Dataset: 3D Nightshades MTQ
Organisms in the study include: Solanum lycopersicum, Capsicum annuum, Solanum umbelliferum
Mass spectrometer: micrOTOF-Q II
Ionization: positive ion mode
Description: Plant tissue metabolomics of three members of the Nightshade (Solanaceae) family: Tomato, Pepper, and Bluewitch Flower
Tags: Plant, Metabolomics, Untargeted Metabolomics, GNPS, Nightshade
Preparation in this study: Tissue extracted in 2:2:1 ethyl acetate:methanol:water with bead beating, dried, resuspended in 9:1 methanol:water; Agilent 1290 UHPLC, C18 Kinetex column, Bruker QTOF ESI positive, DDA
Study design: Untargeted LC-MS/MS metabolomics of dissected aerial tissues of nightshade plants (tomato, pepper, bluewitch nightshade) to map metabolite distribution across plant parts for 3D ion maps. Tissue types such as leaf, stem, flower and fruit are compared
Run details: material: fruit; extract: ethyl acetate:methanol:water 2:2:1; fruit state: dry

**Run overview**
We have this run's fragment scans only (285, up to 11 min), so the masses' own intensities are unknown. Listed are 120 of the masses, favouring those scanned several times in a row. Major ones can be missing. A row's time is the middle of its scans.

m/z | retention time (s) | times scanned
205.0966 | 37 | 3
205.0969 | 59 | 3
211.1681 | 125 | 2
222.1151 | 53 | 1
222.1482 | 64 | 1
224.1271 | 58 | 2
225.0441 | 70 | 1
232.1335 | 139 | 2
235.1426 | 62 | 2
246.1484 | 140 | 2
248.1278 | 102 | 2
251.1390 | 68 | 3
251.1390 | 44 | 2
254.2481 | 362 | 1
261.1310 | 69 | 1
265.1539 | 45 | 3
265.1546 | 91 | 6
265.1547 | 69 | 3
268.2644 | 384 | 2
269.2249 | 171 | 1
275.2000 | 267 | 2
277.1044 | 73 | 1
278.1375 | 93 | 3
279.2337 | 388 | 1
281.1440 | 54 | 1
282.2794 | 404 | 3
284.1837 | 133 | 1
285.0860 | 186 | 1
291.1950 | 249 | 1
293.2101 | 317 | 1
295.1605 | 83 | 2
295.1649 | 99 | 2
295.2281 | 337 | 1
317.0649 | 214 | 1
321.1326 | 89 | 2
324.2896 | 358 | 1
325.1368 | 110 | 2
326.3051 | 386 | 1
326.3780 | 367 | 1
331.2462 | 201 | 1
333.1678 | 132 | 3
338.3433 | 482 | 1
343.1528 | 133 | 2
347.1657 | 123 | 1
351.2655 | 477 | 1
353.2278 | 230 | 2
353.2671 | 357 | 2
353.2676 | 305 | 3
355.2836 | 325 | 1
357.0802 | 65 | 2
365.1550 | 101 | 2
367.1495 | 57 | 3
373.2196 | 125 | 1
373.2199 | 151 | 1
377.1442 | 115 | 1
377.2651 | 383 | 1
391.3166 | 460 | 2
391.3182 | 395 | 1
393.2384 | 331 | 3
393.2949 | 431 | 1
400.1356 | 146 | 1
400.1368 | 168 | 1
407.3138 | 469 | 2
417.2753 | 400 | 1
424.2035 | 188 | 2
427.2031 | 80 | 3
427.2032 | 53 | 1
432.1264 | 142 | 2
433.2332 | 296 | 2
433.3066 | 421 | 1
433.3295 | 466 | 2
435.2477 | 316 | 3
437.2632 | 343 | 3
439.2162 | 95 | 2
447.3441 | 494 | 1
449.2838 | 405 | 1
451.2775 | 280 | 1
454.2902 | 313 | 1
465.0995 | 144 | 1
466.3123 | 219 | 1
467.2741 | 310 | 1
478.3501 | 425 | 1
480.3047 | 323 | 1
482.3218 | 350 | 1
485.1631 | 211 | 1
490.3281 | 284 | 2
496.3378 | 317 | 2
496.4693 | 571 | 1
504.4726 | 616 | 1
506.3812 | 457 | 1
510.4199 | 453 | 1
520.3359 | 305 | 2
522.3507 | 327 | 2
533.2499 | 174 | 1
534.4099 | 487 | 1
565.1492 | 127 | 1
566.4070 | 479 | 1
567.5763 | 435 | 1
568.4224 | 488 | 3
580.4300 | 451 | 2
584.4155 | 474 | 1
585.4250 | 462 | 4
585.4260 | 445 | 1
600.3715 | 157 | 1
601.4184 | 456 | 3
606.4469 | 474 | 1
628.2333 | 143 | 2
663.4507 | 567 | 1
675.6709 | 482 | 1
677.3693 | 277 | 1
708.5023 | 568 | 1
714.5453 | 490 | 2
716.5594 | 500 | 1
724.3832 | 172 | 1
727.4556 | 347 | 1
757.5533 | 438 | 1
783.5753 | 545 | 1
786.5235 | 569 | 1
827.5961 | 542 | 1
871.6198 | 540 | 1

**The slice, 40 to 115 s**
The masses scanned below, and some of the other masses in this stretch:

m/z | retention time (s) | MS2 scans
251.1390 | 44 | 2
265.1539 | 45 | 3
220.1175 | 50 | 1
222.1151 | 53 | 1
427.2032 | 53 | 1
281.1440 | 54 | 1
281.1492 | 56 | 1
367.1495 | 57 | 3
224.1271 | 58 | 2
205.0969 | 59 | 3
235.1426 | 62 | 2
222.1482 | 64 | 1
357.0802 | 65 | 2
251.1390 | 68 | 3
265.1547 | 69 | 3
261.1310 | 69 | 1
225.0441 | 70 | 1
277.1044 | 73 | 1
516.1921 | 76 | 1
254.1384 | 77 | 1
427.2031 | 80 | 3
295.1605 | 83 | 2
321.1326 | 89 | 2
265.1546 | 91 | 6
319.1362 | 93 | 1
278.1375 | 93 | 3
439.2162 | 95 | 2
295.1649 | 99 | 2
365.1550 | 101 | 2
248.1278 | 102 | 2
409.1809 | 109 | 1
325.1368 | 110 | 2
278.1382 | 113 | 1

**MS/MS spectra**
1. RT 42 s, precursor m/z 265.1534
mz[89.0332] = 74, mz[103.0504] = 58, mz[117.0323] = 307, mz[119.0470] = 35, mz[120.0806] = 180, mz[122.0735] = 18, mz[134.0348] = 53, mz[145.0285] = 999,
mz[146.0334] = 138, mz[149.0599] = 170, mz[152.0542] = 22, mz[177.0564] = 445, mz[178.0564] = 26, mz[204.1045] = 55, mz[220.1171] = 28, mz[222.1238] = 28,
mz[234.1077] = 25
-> Feruloylputrescine, COc1cc(C=CC(=O)NCCCCN)ccc1O; C14H20N2O3, [M+H]+. No standard was run. Confidence 0.94. Class: Cinnamic acids and derivatives.
Candidates for C14H20N2O3 [M+H]+, with the chance of each:
  Feruloylputrescine, COc1cc(C=CC(=O)NCCCCN)ccc1O 94%
  other 6%
Peaks:
  89.0332 C2H5N2O2+
  103.0504 C3H7N2O2+
  117.0323 C8H5O+
  120.0806 C8H10N+
  145.0285 C9H5O2+
  149.0599 C9H9O2+ from *C=Cc1ccc(O)c(OC)c1

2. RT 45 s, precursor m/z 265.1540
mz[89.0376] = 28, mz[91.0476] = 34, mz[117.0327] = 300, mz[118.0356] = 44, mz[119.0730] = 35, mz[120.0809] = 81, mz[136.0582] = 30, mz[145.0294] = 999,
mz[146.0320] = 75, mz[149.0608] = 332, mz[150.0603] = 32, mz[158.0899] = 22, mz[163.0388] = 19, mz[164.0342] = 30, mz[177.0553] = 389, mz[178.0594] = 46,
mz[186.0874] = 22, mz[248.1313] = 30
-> Feruloylputrescine, COc1cc(C=CC(=O)NCCCCN)ccc1O; C14H20N2O3, [M+H]+. No standard was run. Confidence 0.94. Class: Cinnamic acids and derivatives.
Candidates for C14H20N2O3 [M+H]+, with the chance of each:
  Feruloylputrescine, COc1cc(C=CC(=O)NCCCCN)ccc1O 94%
  other 6%
Peaks:
  117.0327 C8H5O+
  120.0809 C8H10N+
  145.0294 C9H5O2+
  149.0608 C9H9O2+ from *C=Cc1ccc(O)c(OC)c1
  177.0553 C10H9O3+ feruloyl acylium

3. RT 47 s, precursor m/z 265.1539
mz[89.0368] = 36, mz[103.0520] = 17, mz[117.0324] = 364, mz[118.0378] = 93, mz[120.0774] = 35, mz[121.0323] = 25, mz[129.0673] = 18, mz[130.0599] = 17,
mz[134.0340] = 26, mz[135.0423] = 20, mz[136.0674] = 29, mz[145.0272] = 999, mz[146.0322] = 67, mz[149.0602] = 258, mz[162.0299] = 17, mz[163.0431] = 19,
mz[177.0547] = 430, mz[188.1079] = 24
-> Feruloylputrescine, COc1cc(C=CC(=O)NCCCCN)ccc1O; C14H20N2O3, [M+H]+. No standard was run. Confidence 0.94. Class: Cinnamic acids and derivatives.
Candidates for C14H20N2O3 [M+H]+, with the chance of each:
  Feruloylputrescine, COc1cc(C=CC(=O)NCCCCN)ccc1O 94%
  other 6%
Peaks:
  117.0324 C8H5O+
  145.0272 C9H5O2+
  149.0602 C9H9O2+ from *C=Cc1ccc(O)c(OC)c1
  177.0547 C10H9O3+ feruloyl acylium

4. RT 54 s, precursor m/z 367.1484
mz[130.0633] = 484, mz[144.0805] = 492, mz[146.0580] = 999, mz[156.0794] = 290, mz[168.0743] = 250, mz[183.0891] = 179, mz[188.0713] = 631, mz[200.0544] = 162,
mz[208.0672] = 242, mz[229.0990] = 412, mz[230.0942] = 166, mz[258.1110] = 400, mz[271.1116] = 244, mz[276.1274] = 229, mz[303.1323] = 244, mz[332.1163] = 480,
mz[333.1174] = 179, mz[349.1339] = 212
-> [M+H]+ of C17H22N2O7; best candidate, uncertain: 1-beta-D-Glucopyranosyl-L-tryptophan, NC(Cc1cn(C2OC(CO)C(O)C(O)C2O)c2ccccc12)C(=O)O. Confidence 0.67. Class: Nucleoside and nucleotide analogues.
Candidates for C17H22N2O7 [M+H]+, with the chance of each:
  1-beta-D-Glucopyranosyl-L-tryptophan, NC(Cc1cn(C2OC(CO)C(O)C(O)C2O)c2ccccc12)C(=O)O 67%
  Tryptophan 2-C-mannoside, NC(Cc1c(C2OC(CO)C(O)C(O)C2O)[nH]c2ccccc12)C(=O)O 9%
  other 24%
Peaks:
  130.0633 C9H8N+
  144.0805 C10H10N+
  146.0580 C9H8NO+
  156.0794 C11H10N+
  188.0713 C11H10NO2+
  200.0544 C8H10NO5+
  229.0990 C13H13N2O2+
  258.1110 C15H16NO3+
  303.1323 C16H19N2O4+ (CH2O2 + H2O lost)

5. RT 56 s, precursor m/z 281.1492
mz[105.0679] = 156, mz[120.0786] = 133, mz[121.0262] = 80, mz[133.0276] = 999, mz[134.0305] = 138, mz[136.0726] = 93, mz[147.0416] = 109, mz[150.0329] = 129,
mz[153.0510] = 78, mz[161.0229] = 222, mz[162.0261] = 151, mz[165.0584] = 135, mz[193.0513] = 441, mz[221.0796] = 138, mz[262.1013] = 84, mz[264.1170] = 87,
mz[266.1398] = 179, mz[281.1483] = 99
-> Likely formula C14H20N2O4 ([M+H]+, ion C14H21N2O4+). Confidence 0.79.
Peaks:
  105.0679 C8H9+
  120.0786 C8H10N+
  121.0262 C7H5O2+
  133.0276 C8H5O2+
  147.0416 C9H7O2+
  221.0796 C12H13O4+ (C2H8N2 lost)

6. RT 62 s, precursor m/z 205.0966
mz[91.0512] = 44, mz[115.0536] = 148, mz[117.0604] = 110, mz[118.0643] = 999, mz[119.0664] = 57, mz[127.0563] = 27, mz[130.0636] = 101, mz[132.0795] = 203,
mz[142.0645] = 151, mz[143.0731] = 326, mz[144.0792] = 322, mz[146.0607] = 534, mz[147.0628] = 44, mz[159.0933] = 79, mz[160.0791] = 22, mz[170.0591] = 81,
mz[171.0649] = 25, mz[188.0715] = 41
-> Likely Tryptophan, NC(Cc1c[nH]c2ccccc12)C(=O)O (C11H12N2O2, [M+H]+). Confidence 0.72. Class: Indoles and derivatives.
Candidates for C11H12N2O2 [M+H]+, with the chance of each:
  Tryptophan, NC(Cc1c[nH]c2ccccc12)C(=O)O 72%
  other 28%
Peaks:
  91.0512 C2H7N2O2+
  115.0536 C9H7+ (C2H6N2O2 lost)
  118.0643 C8H8N+ from *c1c[nH]c2ccccc12
  130.0636 C9H8N+ indolylmethyl (quinolinium)
  132.0795 C9H10N+ from *Cc1c[nH]c2ccccc12
  142.0645 C10H8N+ (CH5NO2 lost)
  144.0792 C10H10N+ (CH3NO2 lost)
  146.0607 C9H8NO+ (C2H5NO lost)
  170.0591 C11H8NO+ (H2O + NH3 lost)
  188.0715 C11H10NO2+ (NH3 lost)

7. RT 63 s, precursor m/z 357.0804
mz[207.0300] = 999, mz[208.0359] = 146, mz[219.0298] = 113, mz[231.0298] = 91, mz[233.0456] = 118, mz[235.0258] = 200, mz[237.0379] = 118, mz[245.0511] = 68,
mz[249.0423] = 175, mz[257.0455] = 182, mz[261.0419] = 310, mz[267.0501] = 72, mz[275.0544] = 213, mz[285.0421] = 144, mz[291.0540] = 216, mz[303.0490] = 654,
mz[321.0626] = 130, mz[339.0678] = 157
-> Likely formula C15H16O10 ([M+H]+, ion C15H17O10+). Confidence 0.96.
Peaks:
  207.0300 C10H7O5+
  219.0298 C11H7O5+
  231.0298 C12H7O5+
  233.0456 C12H9O5+
  237.0379 C11H9O6+
  257.0455 C14H9O5+
  267.0501 C12H11O7+ (C3H6O3 lost)
  275.0544 C14H11O6+
  303.0490 C15H11O7+ (3 H2O lost)
  321.0626 C15H13O8+ (2 H2O lost)
  339.0678 C15H15O9+ (H2O lost)

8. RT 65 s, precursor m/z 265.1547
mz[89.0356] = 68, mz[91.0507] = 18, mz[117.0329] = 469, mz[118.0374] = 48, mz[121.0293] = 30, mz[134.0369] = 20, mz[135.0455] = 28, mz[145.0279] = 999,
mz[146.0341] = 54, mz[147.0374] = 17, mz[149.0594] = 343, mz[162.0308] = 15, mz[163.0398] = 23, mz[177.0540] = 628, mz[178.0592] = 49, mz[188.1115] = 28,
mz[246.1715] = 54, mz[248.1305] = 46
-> Feruloylputrescine, COc1cc(C=CC(=O)NCCCCN)ccc1O; C14H20N2O3, [M+H]+. No standard was run. Confidence 0.95. Class: Cinnamic acids and derivatives.
Candidates for C14H20N2O3 [M+H]+, with the chance of each:
  Feruloylputrescine, COc1cc(C=CC(=O)NCCCCN)ccc1O 95%
  other 5%
Peaks:
  89.0356 C2H5N2O2+
  117.0329 C8H5O+
  145.0279 C9H5O2+
  149.0594 C9H9O2+ from *C=Cc1ccc(O)c(OC)c1
  177.0540 C10H9O3+ feruloyl acylium

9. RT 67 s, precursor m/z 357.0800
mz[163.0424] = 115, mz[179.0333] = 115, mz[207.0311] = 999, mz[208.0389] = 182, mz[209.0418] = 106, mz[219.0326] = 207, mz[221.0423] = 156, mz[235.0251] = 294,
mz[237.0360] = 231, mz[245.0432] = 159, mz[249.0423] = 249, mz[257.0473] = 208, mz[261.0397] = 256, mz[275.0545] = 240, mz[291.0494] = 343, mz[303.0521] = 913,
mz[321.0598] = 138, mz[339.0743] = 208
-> Likely formula C15H16O10 ([M+H]+, ion C15H17O10+). Confidence 0.95.
Peaks:
  179.0333 C9H7O4+
  209.0418 C10H9O5+
  221.0423 C11H9O5+
  235.0251 C11H7O6+
  237.0360 C11H9O6+
  245.0432 C13H9O5+
  257.0473 C7H13O10+
  261.0397 C13H9O6+
  275.0545 C14H11O6+
  291.0494 C14H11O7+
  303.0521 C15H11O7+ (3 H2O lost)
  321.0598 C15H13O8+ (2 H2O lost)

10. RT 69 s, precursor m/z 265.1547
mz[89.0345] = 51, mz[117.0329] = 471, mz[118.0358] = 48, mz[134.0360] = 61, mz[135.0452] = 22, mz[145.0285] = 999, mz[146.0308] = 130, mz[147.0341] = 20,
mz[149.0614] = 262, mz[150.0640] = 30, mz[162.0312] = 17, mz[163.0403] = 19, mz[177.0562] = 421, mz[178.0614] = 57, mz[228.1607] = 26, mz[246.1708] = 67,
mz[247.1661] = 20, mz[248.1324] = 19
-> Feruloylputrescine, COc1cc(C=CC(=O)NCCCCN)ccc1O; C14H20N2O3, [M+H]+. No standard was run. Confidence 0.95. Class: Cinnamic acids and derivatives.
Candidates for C14H20N2O3 [M+H]+, with the chance of each:
  Feruloylputrescine, COc1cc(C=CC(=O)NCCCCN)ccc1O 95%
  other 5%
Peaks:
  89.0345 C2H5N2O2+
  117.0329 C8H5O+
  145.0285 C9H5O2+

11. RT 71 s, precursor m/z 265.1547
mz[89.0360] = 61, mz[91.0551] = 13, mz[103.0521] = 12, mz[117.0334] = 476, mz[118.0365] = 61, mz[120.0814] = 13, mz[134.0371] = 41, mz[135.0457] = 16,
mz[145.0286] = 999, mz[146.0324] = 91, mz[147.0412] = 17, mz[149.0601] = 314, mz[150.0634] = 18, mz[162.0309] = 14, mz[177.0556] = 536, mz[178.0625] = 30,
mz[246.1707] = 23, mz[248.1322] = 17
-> Feruloylputrescine, COc1cc(C=CC(=O)NCCCCN)ccc1O; C14H20N2O3, [M+H]+. No standard was run. Confidence 0.96. Class: Cinnamic acids and derivatives.
Candidates for C14H20N2O3 [M+H]+, with the chance of each:
  Feruloylputrescine, COc1cc(C=CC(=O)NCCCCN)ccc1O 96%
  other 4%
Peaks:
  89.0360 C2H5N2O2+
  117.0334 C8H5O+
  145.0286 C9H5O2+
  149.0601 C9H9O2+ from *C=Cc1ccc(O)c(OC)c1
  177.0556 C10H9O3+ feruloyl acylium

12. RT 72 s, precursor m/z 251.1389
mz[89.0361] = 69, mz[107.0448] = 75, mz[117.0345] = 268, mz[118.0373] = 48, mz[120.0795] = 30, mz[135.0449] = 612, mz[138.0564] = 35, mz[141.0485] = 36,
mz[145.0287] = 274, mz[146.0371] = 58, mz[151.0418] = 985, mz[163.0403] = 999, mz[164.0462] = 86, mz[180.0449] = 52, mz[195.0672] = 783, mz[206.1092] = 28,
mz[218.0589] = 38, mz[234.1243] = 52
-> [M+H]+ of C13H18N2O3; best candidate, uncertain: Caffeoyl putrescin, NCCCCNC(=O)C=Cc1ccc(O)c(O)c1. Confidence 0.53. Class: Cinnamic acids and derivatives.
Candidates for C13H18N2O3 [M+H]+, with the chance of each:
  Caffeoyl putrescin, NCCCCNC(=O)C=Cc1ccc(O)c(O)c1 53%
  other 47%
Peaks:
  89.0361 C2H5N2O2+
  107.0448 C2H7N2O3+
  117.0345 C8H5O+
  135.0449 C8H7O2+
  163.0403 C9H7O3+ (C4H12N2 lost)

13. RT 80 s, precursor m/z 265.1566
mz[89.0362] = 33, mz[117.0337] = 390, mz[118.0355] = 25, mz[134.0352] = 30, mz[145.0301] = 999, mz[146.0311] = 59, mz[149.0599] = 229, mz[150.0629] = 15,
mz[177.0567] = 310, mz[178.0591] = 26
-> Feruloylputrescine, COc1cc(C=CC(=O)NCCCCN)ccc1O; C14H20N2O3, [M+H]+. No standard was run. Some main peaks are unassigned, so the spectrum may be mixed.

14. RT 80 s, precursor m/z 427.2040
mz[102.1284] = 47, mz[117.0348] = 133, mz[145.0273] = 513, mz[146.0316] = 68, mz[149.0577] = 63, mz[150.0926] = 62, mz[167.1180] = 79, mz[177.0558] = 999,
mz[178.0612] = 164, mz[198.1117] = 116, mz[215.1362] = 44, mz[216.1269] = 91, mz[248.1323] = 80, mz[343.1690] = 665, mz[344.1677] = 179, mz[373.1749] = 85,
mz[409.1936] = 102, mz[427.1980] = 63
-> Likely formula C20H30N2O8 ([M+H]+, ion C20H31N2O8+). Confidence 0.94. Class: Cinnamic acids and derivatives.
Candidates for C20H30N2O8 [M+H]+, with the chance of each:
  COc1cc(C=CC(=O)NCCCCNCC(=O)C(O)C(O)C(O)CO)ccc1O (in silico) 22%
  other 78%
Peaks:
  102.1284 C6H16N+
  117.0348 C8H5O+
  145.0273 C9H5O2+
  149.0577 C9H9O2+
  150.0926 C9H12NO+
  167.1180 C9H15N2O+
  177.0558 C10H9O3+
  198.1117 C10H16NO3+
  215.1362 C10H19N2O3+
  344.1677 C16H26NO7+ (C4H5NO lost)
  373.1749 C20H25N2O5+ (3 H2O lost)
  409.1936 C20H29N2O7+ (H2O lost)

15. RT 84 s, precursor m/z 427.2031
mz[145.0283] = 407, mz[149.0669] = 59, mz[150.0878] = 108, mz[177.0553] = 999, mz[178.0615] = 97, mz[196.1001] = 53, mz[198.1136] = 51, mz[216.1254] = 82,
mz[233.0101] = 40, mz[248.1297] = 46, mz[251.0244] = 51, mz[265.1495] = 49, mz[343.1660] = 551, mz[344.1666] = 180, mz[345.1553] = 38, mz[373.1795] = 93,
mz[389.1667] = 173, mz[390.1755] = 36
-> Likely formula C20H30N2O8 ([M+H]+, ion C20H31N2O8+). Confidence 0.90. Class: Cinnamic acids and derivatives.
Candidates for C20H30N2O8 [M+H]+, with the chance of each:
  COc1cc(C=CC(=O)NCCCCNCC(=O)C(O)C(O)C(O)CO)ccc1O (in silico) 21%
  other 79%
Peaks:
  145.0283 C9H5O2+
  177.0553 C10H9O3+
  198.1136 C10H16NO3+
  343.1660 C19H23N2O4+

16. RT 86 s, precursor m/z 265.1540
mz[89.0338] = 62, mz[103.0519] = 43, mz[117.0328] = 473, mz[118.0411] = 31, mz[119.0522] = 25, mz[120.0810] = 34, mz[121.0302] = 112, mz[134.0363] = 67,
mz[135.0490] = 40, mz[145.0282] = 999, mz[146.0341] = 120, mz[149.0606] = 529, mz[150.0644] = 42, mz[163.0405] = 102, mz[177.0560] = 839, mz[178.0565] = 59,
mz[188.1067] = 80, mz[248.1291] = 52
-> Feruloylputrescine, COc1cc(C=CC(=O)NCCCCN)ccc1O; C14H20N2O3, [M+H]+. No standard was run. Confidence 0.94. Class: Cinnamic acids and derivatives.
Candidates for C14H20N2O3 [M+H]+, with the chance of each:
  Feruloylputrescine, COc1cc(C=CC(=O)NCCCCN)ccc1O 94%
  other 6%
Peaks:
  89.0338 C2H5N2O2+
  103.0519 C8H7+
  117.0328 C8H5O+
  145.0282 C9H5O2+
  149.0606 C9H9O2+ from *C=Cc1ccc(O)c(OC)c1
  177.0560 C10H9O3+ feruloyl acylium
  188.1067 C12H14NO+ (C2H7NO2 lost)
  248.1291 C14H18NO3+ (NH3 lost)

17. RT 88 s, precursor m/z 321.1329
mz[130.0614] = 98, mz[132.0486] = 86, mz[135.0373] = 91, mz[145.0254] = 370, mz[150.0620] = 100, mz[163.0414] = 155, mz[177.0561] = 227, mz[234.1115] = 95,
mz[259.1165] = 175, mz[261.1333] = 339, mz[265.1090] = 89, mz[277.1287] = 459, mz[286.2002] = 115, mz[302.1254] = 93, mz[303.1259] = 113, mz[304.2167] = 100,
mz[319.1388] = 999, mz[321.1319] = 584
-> Ion formula probably C17H21O6+. The call may need more than this one scan. Some main peaks are unassigned, so the spectrum may be mixed.

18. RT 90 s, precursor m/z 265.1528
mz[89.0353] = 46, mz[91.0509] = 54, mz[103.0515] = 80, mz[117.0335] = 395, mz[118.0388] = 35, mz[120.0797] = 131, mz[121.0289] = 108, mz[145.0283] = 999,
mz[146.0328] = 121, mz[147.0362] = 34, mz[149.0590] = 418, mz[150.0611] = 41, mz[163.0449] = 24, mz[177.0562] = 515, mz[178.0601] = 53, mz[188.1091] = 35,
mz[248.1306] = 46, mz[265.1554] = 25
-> Feruloylputrescine, COc1cc(C=CC(=O)NCCCCN)ccc1O; C14H20N2O3, [M+H]+. No standard was run. Confidence 0.93. Class: Cinnamic acids and derivatives.
Candidates for C14H20N2O3 [M+H]+, with the chance of each:
  Feruloylputrescine, COc1cc(C=CC(=O)NCCCCN)ccc1O 93%
  other 7%
Peaks:
  89.0353 C2H5N2O2+
  91.0509 C2H7N2O2+
  103.0515 C3H7N2O2+
  117.0335 C8H5O+
  120.0797 C8H10N+
  121.0289 C7H5O2+
  145.0283 C9H5O2+
  149.0590 C9H9O2+ from *C=Cc1ccc(O)c(OC)c1
  265.1554 C14H21N2O3+ precursor

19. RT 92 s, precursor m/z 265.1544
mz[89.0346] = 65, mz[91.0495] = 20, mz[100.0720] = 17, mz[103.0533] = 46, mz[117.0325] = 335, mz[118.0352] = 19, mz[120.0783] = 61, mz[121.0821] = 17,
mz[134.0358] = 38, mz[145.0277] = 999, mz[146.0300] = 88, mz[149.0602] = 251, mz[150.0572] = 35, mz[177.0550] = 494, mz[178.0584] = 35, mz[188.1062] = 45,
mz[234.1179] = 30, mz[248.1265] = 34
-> Feruloylputrescine, COc1cc(C=CC(=O)NCCCCN)ccc1O; C14H20N2O3, [M+H]+. No standard was run. Confidence 0.95. Class: Cinnamic acids and derivatives.
Candidates for C14H20N2O3 [M+H]+, with the chance of each:
  Feruloylputrescine, COc1cc(C=CC(=O)NCCCCN)ccc1O 95%
  other 5%
Peaks:
  89.0346 C2H5N2O2+
  103.0533 C8H7+
  117.0325 C8H5O+
  145.0277 C9H5O2+
  149.0602 C9H9O2+ from *C=Cc1ccc(O)c(OC)c1
  177.0550 C10H9O3+ feruloyl acylium
  188.1062 C12H14NO+ (C2H7NO2 lost)

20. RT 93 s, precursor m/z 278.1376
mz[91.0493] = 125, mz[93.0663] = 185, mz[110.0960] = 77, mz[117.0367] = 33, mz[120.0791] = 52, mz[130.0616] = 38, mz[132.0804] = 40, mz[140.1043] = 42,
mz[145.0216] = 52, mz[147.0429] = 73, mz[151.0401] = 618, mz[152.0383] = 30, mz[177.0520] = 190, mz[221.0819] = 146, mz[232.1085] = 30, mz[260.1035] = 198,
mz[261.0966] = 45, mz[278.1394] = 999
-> Ion formula probably C15H20NO4+. Confidence 0.81.
Candidates for C15H19NO4 [M+H]+, with the chance of each:
  Convolidine, COc1cc(C(=O)OC2CC3CCC(C2)N3)ccc1O 16%
  other 84%
Peaks:
  110.0960 C7H12N+
  120.0791 C8H10N+
  132.0804 C9H10N+
  147.0429 C9H7O2+
  151.0401 C8H7O3+
  177.0520 C10H9O3+
  221.0819 C12H13O4+ (C3H7N lost)
  278.1394 C15H20NO4+ precursor

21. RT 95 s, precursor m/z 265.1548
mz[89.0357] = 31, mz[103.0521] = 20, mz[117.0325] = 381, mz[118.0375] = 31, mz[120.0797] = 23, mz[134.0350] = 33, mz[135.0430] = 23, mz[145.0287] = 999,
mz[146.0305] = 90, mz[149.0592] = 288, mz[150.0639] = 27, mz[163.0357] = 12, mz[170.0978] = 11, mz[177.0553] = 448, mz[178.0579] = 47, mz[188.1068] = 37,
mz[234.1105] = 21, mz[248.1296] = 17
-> Feruloylputrescine, COc1cc(C=CC(=O)NCCCCN)ccc1O; C14H20N2O3, [M+H]+. No standard was run. Confidence 0.96. Class: Cinnamic acids and derivatives.
Candidates for C14H20N2O3 [M+H]+, with the chance of each:
  Feruloylputrescine, COc1cc(C=CC(=O)NCCCCN)ccc1O 96%
  other 4%
Peaks:
  117.0325 C8H5O+
  145.0287 C9H5O2+
  149.0592 C9H9O2+ from *C=Cc1ccc(O)c(OC)c1
  177.0553 C10H9O3+ feruloyl acylium

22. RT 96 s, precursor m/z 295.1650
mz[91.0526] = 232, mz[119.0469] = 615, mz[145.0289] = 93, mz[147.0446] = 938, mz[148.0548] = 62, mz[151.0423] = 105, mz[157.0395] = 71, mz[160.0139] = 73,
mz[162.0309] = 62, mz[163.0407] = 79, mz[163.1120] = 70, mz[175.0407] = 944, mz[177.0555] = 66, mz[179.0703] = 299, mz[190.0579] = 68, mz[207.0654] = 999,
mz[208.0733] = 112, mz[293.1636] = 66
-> Likely Sinapoylputrescine, COc1cc(C=CC(=O)NCCCCN)cc(OC)c1O (C15H22N2O4, [M+H]+). Confidence 0.75.
Candidates for C15H22N2O4 [M+H]+, with the chance of each:
  Sinapoylputrescine, COc1cc(C=CC(=O)NCCCCN)cc(OC)c1O 75%
  other 25%
Peaks:
  91.0526 C7H7+ benzyl/tropylium
  119.0469 C8H7O+
  145.0289 C9H5O2+
  147.0446 C9H7O2+ coumaroyl acylium
  157.0395 C9H5N2O+
  163.1120 C11H15O+
  177.0555 C10H9O3+ feruloyl acylium
  179.0703 C10H11O3+ from *C=Cc1cc(OC)c(O)c(OC)c1
  207.0654 C11H11O4+ from *C(=O)C=Cc1cc(OC)c(O)c(OC)c1

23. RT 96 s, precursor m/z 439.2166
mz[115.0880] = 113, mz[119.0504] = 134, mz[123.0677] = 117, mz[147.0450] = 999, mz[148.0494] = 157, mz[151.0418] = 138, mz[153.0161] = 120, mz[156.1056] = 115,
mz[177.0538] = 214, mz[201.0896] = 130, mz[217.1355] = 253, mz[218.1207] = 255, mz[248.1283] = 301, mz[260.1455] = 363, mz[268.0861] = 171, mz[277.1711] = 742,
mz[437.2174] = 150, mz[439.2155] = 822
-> Likely formula C20H30N4O7 ([M+H]+, ion C20H31N4O7+). Confidence 0.92. Class: Cinnamic acids and derivatives. A better scan would help confirm this.
Candidates for C20H30N4O7 [M+H]+, with the chance of each:
  N=C(NCCCCNC(=O)C=Cc1ccc(O)cc1)NC1OC(CO)C(O)C(O)C1O (in silico) 13%
  other 87%
Peaks:
  115.0880 C5H11N2O+
  119.0504 C8H7O+
  147.0450 C9H7O2+
  177.0538 C10H9O3+
  201.0896 C13H13O2+
  248.1283 C14H18NO3+
  277.1711 C19H21N2+
  439.2155 C20H31N4O7+ precursor

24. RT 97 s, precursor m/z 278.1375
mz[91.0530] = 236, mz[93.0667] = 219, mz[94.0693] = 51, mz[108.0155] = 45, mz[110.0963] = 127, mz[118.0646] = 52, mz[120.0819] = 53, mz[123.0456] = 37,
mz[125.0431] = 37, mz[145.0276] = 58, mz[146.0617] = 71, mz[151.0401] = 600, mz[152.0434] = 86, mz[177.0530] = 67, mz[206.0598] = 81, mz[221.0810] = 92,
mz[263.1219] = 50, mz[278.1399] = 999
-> Likely formula C15H19NO4 ([M+H]+, ion C15H20NO4+). Confidence 0.86.
Candidates for C15H19NO4 [M+H]+, with the chance of each:
  Convolidine, COc1cc(C(=O)OC2CC3CCC(C2)N3)ccc1O 45%
  other 55%
Peaks:
  91.0530 C7H7+
  110.0963 C7H12N+
  118.0646 C8H8N+
  120.0819 C8H10N+
  145.0276 C9H5O2+
  151.0401 C8H7O3+
  177.0530 C10H9O3+
  221.0810 C12H13O4+ (C3H7N lost)
  278.1399 C15H20NO4+ precursor

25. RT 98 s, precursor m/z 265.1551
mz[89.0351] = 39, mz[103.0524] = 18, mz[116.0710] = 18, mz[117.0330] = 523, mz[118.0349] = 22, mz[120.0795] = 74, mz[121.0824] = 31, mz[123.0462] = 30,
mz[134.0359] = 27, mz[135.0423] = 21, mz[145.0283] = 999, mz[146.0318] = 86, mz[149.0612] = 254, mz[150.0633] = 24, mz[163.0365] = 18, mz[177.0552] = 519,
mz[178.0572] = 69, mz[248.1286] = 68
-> Feruloylputrescine, COc1cc(C=CC(=O)NCCCCN)ccc1O; C14H20N2O3, [M+H]+. No standard was run. Confidence 0.95. Class: Cinnamic acids and derivatives.
Candidates for C14H20N2O3 [M+H]+, with the chance of each:
  Feruloylputrescine, COc1cc(C=CC(=O)NCCCCN)ccc1O 95%
  other 5%
Peaks:
  117.0330 C8H5O+
  120.0795 C8H10N+
  145.0283 C9H5O2+
  177.0552 C10H9O3+ feruloyl acylium
  248.1286 C14H18NO3+ (NH3 lost)

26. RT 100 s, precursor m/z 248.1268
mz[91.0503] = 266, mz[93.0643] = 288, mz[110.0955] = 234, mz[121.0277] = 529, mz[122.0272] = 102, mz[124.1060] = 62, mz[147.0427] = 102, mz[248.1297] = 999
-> Composition C14H18NO3+; not identified further. This ion alone may not settle the call. Confidence 0.94.
Peaks:
  110.0955 C7H12N+
  121.0277 C7H5O2+
  147.0427 C9H7O2+
  248.1297 C14H18NO3+ precursor

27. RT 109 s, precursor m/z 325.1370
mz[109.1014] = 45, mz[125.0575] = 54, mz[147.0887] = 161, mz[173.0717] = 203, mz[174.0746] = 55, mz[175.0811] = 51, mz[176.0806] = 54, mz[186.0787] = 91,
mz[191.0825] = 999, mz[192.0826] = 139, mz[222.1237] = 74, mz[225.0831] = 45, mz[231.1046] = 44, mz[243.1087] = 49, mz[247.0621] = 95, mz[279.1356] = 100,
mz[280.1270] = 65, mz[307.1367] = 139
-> Tentatively Quinoxalinedione + 2Methyl +, Cc1cc2[nH]c(=O)c(=O)n(CC(O)C(O)C(O)CO)c2cc1C or a related isomer (C15H20N2O6, [M+H]+). Confidence 0.59.
Candidates for C15H20N2O6 [M+H]+, with the chance of each:
  Quinoxalinedione + 2Methyl +, Cc1cc2[nH]c(=O)c(=O)n(CC(O)C(O)C(O)CO)c2cc1C 43%
  other 57%
Peaks:
  109.1014 C8H13+
  125.0575 C7H9O2+
  173.0717 C10H9N2O+
  191.0825 C10H11N2O2+
  247.0621 C13H11O5+
  279.1356 C14H19N2O4+ (CH2O2 lost)

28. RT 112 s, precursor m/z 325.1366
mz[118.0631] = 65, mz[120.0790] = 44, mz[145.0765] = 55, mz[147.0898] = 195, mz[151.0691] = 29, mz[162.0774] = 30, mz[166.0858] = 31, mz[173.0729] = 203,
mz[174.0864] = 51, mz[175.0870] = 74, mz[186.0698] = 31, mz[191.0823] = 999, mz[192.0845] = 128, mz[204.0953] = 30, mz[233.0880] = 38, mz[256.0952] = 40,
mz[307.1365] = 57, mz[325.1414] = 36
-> Likely Quinoxalinedione + 2Methyl +, Cc1cc2[nH]c(=O)c(=O)n(CC(O)C(O)C(O)CO)c2cc1C (C15H20N2O6, [M+H]+). Confidence 0.75. Class: Diazanaphthalenes.
Candidates for C15H20N2O6 [M+H]+, with the chance of each:
  Quinoxalinedione + 2Methyl +, Cc1cc2[nH]c(=O)c(=O)n(CC(O)C(O)C(O)CO)c2cc1C 75%
  Cc1cc2[nH]c(=O)c(=O)[nH]c2c(CC(O)C(O)C(O)CO)c1C 5%
  other 20%
Peaks:
  118.0631 C8H8N+
  120.0790 C8H10N+
  145.0765 C9H9N2+
  147.0898 C9H11N2+
  175.0870 C10H11N2O+
  191.0823 C10H11N2O2+ from *n1c(=O)c(=O)[nH]c2cc(C)c(C)cc21
  325.1414 C15H21N2O6+ precursor

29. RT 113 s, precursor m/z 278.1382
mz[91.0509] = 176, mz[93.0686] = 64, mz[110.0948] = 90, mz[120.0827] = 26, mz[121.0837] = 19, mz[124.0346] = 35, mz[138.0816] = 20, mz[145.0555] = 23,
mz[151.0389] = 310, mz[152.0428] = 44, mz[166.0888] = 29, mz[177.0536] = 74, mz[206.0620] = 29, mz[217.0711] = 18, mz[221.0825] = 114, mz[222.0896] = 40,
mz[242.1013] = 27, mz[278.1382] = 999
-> [M+H]+ of C15H19NO4; probably Convolidine, COc1cc(C(=O)OC2CC3CCC(C2)N3)ccc1O or a near isomer. Confidence 0.75.
Candidates for C15H19NO4 [M+H]+, with the chance of each:
  Convolidine, COc1cc(C(=O)OC2CC3CCC(C2)N3)ccc1O 46%
  other 54%
Peaks:
  93.0686 C7H9+
  110.0948 C7H12N+
  121.0837 C5H13O3+
  151.0389 C8H7O3+
  177.0536 C10H9O3+
  278.1382 C15H20NO4+ precursor

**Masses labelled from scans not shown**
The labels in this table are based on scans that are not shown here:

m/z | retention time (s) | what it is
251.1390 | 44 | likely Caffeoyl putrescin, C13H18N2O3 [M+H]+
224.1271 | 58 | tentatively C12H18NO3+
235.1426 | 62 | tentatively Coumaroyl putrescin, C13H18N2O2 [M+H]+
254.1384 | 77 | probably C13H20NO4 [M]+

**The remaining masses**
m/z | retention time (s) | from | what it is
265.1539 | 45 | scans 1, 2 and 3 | Feruloylputrescine, C14H20N2O3 [M+H]+
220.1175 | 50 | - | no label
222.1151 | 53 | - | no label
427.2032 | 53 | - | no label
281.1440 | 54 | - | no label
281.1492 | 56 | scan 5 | probably C14H20N2O4 [M+H]+
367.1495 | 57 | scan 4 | tentatively 1-beta-D-Glucopyranosyl-L-tryptophan, C17H22N2O7 [M+H]+
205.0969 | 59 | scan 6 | likely Tryptophan, C11H12N2O2 [M+H]+
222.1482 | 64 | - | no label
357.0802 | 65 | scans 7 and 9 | probably C15H16O10 [M+H]+
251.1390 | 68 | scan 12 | tentatively Caffeoyl putrescin, C13H18N2O3 [M+H]+
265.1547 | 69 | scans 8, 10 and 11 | Feruloylputrescine, C14H20N2O3 [M+H]+
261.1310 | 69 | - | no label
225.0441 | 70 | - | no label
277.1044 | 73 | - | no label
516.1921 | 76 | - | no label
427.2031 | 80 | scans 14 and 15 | probably C20H30N2O8 [M+H]+
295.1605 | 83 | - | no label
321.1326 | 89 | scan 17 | tentatively C17H21O6+ (the spectrum may be mixed)
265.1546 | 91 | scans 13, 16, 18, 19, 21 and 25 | likely Feruloylputrescine, C14H20N2O3 [M+H]+ (the spectrum may be mixed)
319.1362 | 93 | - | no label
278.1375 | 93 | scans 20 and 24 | probably C15H19NO4 [M+H]+
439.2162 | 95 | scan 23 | probably C20H30N4O7 [M+H]+
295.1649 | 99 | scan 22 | likely Sinapoylputrescine, C15H22N2O4 [M+H]+
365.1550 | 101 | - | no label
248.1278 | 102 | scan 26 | probably C14H18NO3+
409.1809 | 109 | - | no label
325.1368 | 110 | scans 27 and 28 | likely Quinoxalinedione + 2Methyl +, C15H20N2O6 [M+H]+
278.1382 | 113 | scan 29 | likely Convolidine or an isomer, C15H19NO4 [M+H]+